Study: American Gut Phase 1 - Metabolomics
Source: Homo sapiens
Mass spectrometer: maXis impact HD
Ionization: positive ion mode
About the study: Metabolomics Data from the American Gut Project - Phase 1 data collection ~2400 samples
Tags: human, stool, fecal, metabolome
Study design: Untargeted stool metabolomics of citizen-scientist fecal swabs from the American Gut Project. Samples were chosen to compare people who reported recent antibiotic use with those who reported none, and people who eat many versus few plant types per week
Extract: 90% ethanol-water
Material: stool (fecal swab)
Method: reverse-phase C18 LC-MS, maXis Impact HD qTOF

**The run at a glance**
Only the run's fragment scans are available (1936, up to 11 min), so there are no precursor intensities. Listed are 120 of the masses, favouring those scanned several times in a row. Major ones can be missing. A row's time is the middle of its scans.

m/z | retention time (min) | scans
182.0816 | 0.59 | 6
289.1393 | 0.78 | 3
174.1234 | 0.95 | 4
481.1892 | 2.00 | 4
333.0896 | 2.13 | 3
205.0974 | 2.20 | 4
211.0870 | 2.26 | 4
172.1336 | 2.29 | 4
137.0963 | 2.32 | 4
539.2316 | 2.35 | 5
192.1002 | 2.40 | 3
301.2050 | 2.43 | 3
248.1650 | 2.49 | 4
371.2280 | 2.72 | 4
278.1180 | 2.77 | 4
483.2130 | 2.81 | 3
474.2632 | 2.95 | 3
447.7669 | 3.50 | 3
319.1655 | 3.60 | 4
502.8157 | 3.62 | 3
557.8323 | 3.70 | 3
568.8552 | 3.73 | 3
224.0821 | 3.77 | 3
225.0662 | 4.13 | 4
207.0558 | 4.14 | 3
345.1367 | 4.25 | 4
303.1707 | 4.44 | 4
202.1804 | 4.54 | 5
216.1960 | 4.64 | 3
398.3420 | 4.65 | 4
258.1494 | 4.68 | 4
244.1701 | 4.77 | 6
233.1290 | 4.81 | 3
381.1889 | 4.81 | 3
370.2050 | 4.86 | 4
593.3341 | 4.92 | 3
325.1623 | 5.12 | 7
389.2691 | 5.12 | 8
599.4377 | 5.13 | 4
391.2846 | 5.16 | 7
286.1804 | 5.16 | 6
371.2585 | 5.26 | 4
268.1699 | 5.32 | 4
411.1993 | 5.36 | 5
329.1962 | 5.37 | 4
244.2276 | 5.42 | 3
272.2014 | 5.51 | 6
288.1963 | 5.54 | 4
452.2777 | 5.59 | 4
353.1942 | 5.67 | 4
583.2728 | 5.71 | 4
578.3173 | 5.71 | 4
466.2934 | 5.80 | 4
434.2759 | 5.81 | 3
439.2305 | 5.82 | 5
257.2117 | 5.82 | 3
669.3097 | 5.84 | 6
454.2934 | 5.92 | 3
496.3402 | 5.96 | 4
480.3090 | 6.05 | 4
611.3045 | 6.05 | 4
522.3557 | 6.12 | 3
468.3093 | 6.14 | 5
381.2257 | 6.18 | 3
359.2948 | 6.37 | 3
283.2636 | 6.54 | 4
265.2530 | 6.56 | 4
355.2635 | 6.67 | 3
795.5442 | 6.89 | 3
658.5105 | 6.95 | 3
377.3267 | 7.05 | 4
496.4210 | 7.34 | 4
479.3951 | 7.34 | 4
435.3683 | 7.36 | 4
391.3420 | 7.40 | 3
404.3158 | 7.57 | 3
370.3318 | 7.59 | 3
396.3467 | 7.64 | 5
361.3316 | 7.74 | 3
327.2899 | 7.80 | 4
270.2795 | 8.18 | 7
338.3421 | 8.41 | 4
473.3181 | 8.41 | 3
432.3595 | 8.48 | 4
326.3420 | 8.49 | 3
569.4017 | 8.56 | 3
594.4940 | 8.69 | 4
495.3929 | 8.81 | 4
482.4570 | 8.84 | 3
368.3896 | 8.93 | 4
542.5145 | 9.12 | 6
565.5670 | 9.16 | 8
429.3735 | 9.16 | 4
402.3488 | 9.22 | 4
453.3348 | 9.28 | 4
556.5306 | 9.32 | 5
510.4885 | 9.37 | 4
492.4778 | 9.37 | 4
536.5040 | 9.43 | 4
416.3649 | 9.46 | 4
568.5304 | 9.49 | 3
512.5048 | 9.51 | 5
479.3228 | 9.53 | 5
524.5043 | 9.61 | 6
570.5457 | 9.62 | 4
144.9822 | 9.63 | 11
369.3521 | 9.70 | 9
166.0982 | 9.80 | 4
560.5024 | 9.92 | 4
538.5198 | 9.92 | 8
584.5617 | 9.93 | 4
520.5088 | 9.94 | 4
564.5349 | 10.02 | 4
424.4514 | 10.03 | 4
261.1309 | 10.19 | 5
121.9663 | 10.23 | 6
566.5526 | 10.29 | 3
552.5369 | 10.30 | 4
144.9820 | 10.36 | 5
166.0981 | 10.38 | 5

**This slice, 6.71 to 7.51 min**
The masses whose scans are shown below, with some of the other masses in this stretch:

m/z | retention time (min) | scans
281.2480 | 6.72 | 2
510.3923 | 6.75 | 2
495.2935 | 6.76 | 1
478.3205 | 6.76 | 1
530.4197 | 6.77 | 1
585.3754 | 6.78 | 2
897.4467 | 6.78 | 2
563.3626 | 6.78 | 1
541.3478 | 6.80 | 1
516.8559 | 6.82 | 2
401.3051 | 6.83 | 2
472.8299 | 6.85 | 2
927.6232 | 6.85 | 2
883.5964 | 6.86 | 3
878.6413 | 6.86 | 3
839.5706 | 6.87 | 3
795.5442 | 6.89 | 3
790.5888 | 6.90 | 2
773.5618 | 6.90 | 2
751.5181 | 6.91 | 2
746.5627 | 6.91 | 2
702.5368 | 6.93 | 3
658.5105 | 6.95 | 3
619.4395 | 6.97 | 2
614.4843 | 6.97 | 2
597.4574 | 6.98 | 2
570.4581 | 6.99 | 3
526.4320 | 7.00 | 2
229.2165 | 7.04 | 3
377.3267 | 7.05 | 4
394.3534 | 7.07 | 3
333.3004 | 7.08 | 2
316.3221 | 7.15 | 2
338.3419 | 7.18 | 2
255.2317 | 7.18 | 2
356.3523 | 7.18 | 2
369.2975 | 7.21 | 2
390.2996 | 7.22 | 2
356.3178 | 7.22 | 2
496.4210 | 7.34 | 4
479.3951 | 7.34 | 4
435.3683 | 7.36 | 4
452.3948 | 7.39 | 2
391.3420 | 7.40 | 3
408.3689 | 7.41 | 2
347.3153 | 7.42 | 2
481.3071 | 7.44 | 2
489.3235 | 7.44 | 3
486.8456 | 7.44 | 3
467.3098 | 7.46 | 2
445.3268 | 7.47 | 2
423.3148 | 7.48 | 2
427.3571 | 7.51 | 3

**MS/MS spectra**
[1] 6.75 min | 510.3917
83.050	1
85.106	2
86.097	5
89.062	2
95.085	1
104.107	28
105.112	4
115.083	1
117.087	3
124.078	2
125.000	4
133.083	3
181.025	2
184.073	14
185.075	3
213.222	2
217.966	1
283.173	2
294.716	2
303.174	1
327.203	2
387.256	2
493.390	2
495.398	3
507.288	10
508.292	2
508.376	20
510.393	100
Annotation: C26H57NO6P+; most likely C26H56NO6P as [M+H]+. No structure assigned. Confidence 0.91.
Peaks: 86.097 C5H12N+ | 95.085 C7H11+ | 104.107 C5H14NO+ | 125.000 C2H6O4P+ | 181.025 C5H10O5P+ | 184.073 C5H15NO4P+ | 213.222 C14H29O+ | 510.393 C26H57NO6P+ precursor

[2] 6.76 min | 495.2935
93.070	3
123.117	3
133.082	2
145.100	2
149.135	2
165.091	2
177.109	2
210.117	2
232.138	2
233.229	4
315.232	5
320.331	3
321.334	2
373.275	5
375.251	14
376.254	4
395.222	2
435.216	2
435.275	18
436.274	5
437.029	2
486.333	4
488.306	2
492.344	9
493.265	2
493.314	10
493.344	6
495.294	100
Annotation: Tentative composition C25H44NaO8+.

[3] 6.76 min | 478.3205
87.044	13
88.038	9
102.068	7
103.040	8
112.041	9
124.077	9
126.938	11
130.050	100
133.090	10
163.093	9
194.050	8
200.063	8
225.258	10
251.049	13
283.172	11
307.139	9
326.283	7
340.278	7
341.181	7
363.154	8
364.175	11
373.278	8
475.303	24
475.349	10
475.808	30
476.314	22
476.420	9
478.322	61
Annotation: Fragments with one fitting formula: 130.050 C5H8NO3+, 87.044 C4H7O2+.

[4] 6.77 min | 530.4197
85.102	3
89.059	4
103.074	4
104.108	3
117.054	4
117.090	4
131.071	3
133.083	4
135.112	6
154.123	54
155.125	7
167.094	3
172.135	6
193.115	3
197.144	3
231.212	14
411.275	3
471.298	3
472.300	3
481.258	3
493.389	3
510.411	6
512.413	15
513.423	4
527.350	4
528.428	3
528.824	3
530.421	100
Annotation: Tentative composition C33H56NO4+. Confidence 0.80.
Peaks: 104.108 C5H14NO+ | 117.054 C5H9O3+ | 117.090 C6H13O2+ | 131.071 C6H11O3+ | 154.123 C9H16NO+ | 530.421 C33H56NO4+ precursor
Possible structures for C33H55NO4 [M+H]+ (probability): CC(CCC(=O)NCC1(CC(=O)O)CCCCC1)C1CCC2C3CCC4CC(O)CCC4(C)C3CCC12C (0.14) | not listed (0.86)

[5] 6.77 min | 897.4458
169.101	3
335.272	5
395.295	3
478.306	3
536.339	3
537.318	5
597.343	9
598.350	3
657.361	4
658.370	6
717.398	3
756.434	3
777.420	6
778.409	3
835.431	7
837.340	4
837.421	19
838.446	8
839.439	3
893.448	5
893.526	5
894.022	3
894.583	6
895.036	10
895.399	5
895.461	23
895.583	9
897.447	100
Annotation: Tentative composition C43H70NaO18+. This scan alone may not settle the call.

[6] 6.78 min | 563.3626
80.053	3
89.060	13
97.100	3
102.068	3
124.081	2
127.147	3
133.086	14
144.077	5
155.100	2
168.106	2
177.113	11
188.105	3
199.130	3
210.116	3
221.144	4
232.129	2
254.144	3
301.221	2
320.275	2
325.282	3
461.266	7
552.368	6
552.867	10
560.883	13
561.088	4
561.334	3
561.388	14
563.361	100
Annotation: Fragments with one fitting formula: 144.077 C5H10N3O2+, 89.060 C4H9O2+. Commonly read as 89.060 (polyethylene glycol unit), though other structures fit.

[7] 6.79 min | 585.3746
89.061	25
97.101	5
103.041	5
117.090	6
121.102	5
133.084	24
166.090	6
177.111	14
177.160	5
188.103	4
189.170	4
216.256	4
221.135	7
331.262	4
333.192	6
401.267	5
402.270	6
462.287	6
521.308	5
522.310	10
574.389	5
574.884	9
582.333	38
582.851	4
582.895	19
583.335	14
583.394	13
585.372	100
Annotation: Fragments with one fitting formula: 121.102 C9H13+, 97.101 C7H13+.

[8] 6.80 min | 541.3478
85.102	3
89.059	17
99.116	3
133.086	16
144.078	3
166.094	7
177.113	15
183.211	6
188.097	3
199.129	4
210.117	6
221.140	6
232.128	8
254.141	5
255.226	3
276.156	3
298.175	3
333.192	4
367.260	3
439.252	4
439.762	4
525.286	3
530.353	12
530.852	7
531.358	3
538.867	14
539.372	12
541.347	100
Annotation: Fragments with one fitting formula: 89.059 C4H9O2+, 85.102 C6H13+. Commonly read as 89.059 (polyethylene glycol unit), though other structures fit.

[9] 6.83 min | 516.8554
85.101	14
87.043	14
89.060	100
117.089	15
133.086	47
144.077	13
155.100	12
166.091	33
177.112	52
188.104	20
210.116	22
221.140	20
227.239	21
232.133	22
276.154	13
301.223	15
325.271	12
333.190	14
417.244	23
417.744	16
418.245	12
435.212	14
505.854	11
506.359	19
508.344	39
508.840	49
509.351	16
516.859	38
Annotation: Fragments with one fitting formula: 144.077 C5H10N3O2+, 89.060 C4H9O2+, 85.101 C6H13+. Commonly read as 89.060 (polyethylene glycol unit), though other structures fit.

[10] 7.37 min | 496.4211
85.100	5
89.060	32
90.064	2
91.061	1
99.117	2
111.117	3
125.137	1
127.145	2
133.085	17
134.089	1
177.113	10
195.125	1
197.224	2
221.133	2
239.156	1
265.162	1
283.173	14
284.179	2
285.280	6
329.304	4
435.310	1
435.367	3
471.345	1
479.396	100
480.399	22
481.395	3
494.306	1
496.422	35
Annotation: Tentative composition C26H58NO7+. This scan alone may not settle the call. Confidence 0.72.
Peaks: 479.396 C26H55O7+ loss of NH3 | 496.422 C26H58NO7+ precursor
Possible structures for C26H54O7 [M+NH4]+ (probability): 3,6,9,12,15,18-Hexaoxadotriacontan-1-ol, CCCCCCCCCCCCCCOCCOCCOCCOCCOCCOCCO (0.24) | not listed (0.76)

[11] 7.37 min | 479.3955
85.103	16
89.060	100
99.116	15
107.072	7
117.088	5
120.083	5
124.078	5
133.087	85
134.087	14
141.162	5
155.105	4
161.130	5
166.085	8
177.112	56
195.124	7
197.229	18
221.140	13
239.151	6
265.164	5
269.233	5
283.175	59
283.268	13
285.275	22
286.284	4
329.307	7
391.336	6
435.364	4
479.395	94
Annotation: C26H55O7+; most likely C26H54O7 as [M+H]+. No structure assigned. This scan alone may not settle the call. Confidence 0.73.
Peaks: 99.116 C7H15+ | 195.124 C8H19O5+ | 265.164 C12H25O6+ | 283.175 C12H27O7+ loss of C14H28 | 329.307 C20H41O3+ loss of C6H14O4 | 479.395 C26H55O7+ precursor
Possible structures for C26H54O7 [M+H]+ (probability): 3,6,9,12,15,18-Hexaoxadotriacontan-1-ol, CCCCCCCCCCCCCCOCCOCCOCCOCCOCCOCCO (0.31) | CCCCCCCCCCOCCOCCOCCOCCOCCOCCCCCCO (0.03) | CCCCCCCCOCCOCCOCCOCCOCCOCCOCCCCCC (0.03) | not listed (0.63)

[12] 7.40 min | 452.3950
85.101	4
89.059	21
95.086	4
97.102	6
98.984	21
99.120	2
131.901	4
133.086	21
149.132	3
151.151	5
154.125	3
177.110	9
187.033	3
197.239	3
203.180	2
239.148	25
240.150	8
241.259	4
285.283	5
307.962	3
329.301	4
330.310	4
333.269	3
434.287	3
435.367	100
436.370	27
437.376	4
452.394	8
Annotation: C24H54NO6+; most likely C24H50O6 as [M+NH4]+. No structure assigned. This scan alone may not settle the call. Confidence 0.93.
Peaks: 85.101 C6H13+ | 97.102 C7H13+ | 239.148 C10H23O6+ | 435.367 C24H51O6+ loss of NH3 | 452.394 C24H54NO6+ precursor
Possible structures for C24H50O6 [M+NH4]+ (probability): CCCCCCCCCCCCCCOCCOCCOCCOCCOCCO (0.47) | not listed (0.53)

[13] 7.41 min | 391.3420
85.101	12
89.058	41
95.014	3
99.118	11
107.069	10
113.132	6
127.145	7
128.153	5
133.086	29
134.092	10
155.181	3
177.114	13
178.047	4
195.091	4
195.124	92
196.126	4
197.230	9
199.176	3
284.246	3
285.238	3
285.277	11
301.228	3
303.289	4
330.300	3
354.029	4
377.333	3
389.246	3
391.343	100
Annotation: C22H47O5+; most likely C22H46O5 as [M+H]+. No structure assigned. This scan alone may not settle the call. Confidence 0.84.
Peaks: 85.101 C6H13+ | 99.118 C7H15+ | 107.069 C4H11O3+ | 113.132 C8H17+ | 195.124 C8H19O5+ loss of C14H28 | 303.289 C18H39O3+ loss of C4H8O2
Possible structures for C22H46O5 [M+H]+ (probability): 2-[2-[2-(2-tetradecoxyethoxy)ethoxy]ethoxy]ethanol, CCCCCCCCCCCCCCOCCOCCOCCOCCO (0.31) | 2-[2-[2-(2-tetradecan-6-yloxyethoxy)ethoxy]ethoxy]ethanol, CCCCCCCCC(CCCCC)OCCOCCOCCOCCO (0.04) | 1-[2-[2-[2-(2-hexoxyethoxy)ethoxy]ethoxy]ethoxy]octane, CCCCCCCCOCCOCCOCCOCCOCCCCCC (0.04) | 1-[2-[2-[2-(2-heptoxyethoxy)ethoxy]ethoxy]ethoxy]heptane, CCCCCCCOCCOCCOCCOCCOCCCCCCC (0.04) | not listed (0.57)

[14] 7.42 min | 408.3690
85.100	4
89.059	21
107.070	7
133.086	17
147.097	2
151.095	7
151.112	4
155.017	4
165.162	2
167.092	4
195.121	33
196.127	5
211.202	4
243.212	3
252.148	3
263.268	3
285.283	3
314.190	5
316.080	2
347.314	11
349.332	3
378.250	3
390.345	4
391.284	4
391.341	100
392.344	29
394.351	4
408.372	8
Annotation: Elutes with scan 13, and the two masses fit one molecule, C22H46O5, as [M+H]+ there and [M+NH4]+ here. [M+NH4]+ of C22H46O5; a weak lead is 2-[2-[2-(2-tetradecoxyethoxy)ethoxy]ethoxy]ethanol, CCCCCCCCCCCCCCOCCOCCOCCOCCO or something close to it. This scan alone may not settle the call. Confidence 0.61.
Peaks: 107.070 C4H11O3+ | 151.112 C10H15O+ | 391.341 C22H47O5+ loss of NH3 | 408.372 C22H50NO5+ precursor

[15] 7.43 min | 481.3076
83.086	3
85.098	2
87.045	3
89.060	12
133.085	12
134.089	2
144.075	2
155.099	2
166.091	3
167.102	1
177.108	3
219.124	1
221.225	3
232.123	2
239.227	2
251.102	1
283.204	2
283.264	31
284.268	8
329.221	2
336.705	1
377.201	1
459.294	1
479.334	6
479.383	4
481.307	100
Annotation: Fragments with one fitting formula: 89.060 C4H9O2+, 87.045 C4H7O2+. Commonly read as 89.060 (polyethylene glycol unit), though other structures fit.

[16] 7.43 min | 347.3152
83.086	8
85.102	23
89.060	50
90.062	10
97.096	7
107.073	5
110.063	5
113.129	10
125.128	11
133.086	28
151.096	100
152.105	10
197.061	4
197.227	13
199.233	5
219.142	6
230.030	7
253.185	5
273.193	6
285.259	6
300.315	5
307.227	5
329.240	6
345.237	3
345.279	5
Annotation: The ion is C20H43O4+. This scan alone may not settle the call.

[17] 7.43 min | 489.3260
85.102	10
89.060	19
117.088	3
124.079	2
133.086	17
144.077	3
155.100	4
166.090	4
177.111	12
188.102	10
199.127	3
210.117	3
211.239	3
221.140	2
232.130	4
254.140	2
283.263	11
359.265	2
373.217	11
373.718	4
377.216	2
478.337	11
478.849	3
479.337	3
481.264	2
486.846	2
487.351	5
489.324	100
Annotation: Fragments with one fitting formula: 144.077 C5H10N3O2+, 89.060 C4H9O2+, 85.102 C6H13+. Commonly read as 89.060 (polyethylene glycol unit), though other structures fit.

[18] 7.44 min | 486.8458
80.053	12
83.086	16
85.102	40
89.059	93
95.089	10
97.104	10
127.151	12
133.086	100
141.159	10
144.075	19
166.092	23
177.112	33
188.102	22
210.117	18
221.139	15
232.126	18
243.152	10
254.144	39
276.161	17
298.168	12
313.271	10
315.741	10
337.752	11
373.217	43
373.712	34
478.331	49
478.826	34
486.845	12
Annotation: Fragments with one fitting formula: 85.102 C6H13+, 83.086 C6H11+.

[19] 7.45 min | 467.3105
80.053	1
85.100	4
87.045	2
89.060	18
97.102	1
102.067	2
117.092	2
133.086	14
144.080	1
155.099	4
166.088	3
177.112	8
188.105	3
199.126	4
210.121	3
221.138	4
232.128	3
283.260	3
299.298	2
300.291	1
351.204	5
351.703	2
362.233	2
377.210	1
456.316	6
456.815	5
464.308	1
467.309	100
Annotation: Fragments with one fitting formula: 144.080 C10H10N+, 97.102 C7H13+, 89.060 C4H9O2+. Commonly read as 89.060 (polyethylene glycol unit), though other structures fit.

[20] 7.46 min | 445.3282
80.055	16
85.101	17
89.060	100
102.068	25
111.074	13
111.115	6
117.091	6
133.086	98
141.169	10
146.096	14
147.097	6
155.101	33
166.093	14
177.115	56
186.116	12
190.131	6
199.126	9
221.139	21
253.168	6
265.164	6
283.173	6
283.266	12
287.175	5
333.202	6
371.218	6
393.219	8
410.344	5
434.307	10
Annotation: Formula candidates: C23H45N2O6+ 0.33. Fragments with one fitting formula: 146.096 C10H12N+, 89.060 C4H9O2+, 85.101 C6H13+. Commonly read as 89.060 (polyethylene glycol unit), though other structures fit.

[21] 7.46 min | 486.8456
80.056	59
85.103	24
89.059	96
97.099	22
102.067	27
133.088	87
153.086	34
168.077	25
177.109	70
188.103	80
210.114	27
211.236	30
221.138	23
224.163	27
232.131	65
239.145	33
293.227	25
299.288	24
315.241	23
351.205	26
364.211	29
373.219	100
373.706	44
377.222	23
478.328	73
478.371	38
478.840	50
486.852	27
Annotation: Fragments with one fitting formula: 168.077 C7H10N3O2+, 89.059 C4H9O2+. Commonly read as 89.059 (polyethylene glycol unit), though other structures fit.

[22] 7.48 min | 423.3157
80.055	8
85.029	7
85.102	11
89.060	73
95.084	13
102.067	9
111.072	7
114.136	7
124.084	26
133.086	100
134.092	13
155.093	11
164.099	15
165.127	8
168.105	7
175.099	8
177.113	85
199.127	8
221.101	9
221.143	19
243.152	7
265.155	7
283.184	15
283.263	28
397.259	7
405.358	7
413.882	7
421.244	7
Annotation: Fragments with one fitting formula: 155.093 C6H11N4O+, 89.060 C4H9O2+, 85.102 C6H13+. Commonly read as 89.060 (polyethylene glycol unit), though other structures fit.

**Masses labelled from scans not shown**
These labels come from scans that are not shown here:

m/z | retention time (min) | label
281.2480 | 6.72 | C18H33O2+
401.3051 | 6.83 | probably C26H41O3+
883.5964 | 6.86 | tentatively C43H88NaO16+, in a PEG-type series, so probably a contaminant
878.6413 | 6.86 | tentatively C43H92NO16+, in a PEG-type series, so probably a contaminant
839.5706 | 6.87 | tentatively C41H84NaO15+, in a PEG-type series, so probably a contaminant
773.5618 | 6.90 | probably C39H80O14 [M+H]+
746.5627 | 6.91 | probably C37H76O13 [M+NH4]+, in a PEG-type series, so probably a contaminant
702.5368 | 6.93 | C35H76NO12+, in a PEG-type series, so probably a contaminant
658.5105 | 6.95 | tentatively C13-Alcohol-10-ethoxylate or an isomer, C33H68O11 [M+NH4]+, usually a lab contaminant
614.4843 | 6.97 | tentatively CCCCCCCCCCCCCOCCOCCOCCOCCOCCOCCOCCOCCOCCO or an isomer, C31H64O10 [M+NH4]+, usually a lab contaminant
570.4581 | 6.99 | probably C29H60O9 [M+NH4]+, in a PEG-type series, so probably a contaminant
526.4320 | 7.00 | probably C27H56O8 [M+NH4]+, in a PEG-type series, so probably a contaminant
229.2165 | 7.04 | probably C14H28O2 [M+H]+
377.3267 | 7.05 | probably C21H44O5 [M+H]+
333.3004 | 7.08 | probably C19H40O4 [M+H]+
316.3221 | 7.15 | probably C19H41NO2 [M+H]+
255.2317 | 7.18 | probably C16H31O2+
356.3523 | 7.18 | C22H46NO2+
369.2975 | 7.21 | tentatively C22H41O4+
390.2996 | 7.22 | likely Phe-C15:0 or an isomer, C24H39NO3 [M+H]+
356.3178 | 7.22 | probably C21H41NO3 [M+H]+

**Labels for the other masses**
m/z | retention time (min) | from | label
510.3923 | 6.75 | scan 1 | probably C26H56NO6P [M+H]+
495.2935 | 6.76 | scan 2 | tentatively C25H44NaO8+
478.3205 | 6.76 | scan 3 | unknown
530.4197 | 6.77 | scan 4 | tentatively C33H56NO4+
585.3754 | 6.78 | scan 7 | unknown
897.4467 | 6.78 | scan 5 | tentatively C43H70NaO18+
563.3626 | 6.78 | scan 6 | unknown
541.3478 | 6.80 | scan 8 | unknown
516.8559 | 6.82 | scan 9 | unknown
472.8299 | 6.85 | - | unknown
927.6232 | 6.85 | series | probably an ethoxylated polymer, one of a series 44.026 Da apart in neutral mass
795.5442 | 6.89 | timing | probably [M+Na]+ of the molecule that gives 773.5618 (C39H80O14)
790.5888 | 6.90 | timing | probably [M+NH4]+ of the molecule that gives 773.5618 (C39H80O14)
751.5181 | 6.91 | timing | probably [M+Na]+ of the molecule that gives 746.5627 (C37H76O13), in a PEG-type series, so probably a contaminant
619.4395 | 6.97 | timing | probably [M+Na]+ of the molecule that gives 614.4843 (tentatively CCCCCCCCCCCCCOCCOCCOCCOCCOCCOCCOCCOCCOCCO or an isomer), usually a lab contaminant
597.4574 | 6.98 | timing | probably [M+H]+ of the molecule that gives 614.4843 (tentatively CCCCCCCCCCCCCOCCOCCOCCOCCOCCOCCOCCOCCOCCO or an isomer), usually a lab contaminant
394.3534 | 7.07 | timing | probably [M+NH4]+ of the molecule that gives 377.3267 (C21H44O5)
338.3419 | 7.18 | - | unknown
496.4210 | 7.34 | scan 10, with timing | probably [M+NH4]+ of the molecule that gives 479.3951 (C26H54O7)
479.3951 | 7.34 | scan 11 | probably C26H54O7 [M+H]+
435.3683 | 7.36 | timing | probably [M+H]+ of the molecule that gives 452.3948 (C24H50O6)
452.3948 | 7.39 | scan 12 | probably C24H50O6 [M+NH4]+
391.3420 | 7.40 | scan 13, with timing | probably [M+H]+ of the molecule that gives 408.3689 (C22H46O5), usually a lab contaminant
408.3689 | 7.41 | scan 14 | tentatively 2-[2-[2-(2-tetradecoxyethoxy)ethoxy]ethoxy]ethanol or an isomer, C22H46O5 [M+NH4]+, usually a lab contaminant
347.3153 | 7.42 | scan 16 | probably C20H43O4+
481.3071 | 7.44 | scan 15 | unknown
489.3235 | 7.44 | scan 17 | unknown
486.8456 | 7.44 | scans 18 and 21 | unknown
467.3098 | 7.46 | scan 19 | unknown
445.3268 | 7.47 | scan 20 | unknown
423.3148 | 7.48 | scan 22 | unknown
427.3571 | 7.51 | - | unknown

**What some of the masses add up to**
- At 6.90 min, 3 masses probably come from one molecule, C39H80O14: 773.5618 [M+H]+, 795.5442 [M+Na]+ and 790.5888 [M+NH4]+.
- At 6.91 min, 2 masses probably come from one molecule, C37H76O13, in a PEG-type series, so probably a contaminant: 746.5627 [M+NH4]+ and 751.5181 [M+Na]+.
- At 6.97 min, 3 masses probably come from one molecule, tentatively CCCCCCCCCCCCCOCCOCCOCCOCCOCCOCCOCCOCCOCCO or an isomer (C31H64O10), usually a lab contaminant: 614.4843 [M+NH4]+, 597.4574 [M+H]+ and 619.4395 [M+Na]+.
- At 7.05 min, 2 masses probably come from one molecule, C21H44O5: 377.3267 [M+H]+ and 394.3534 [M+NH4]+.
- At 7.34 min, 2 masses probably come from one molecule, C26H54O7: 479.3951 [M+H]+ and 496.4210 [M+NH4]+.
- At 7.39 min, 2 masses probably come from one molecule, C24H50O6: 452.3948 [M+NH4]+ and 435.3683 [M+H]+.
- At 7.41 min, 2 masses probably come from one molecule, tentatively 2-[2-[2-(2-tetradecoxyethoxy)ethoxy]ethoxy]ethanol or an isomer (C22H46O5), usually a lab contaminant: 408.3689 [M+NH4]+ and 391.3420 [M+H]+.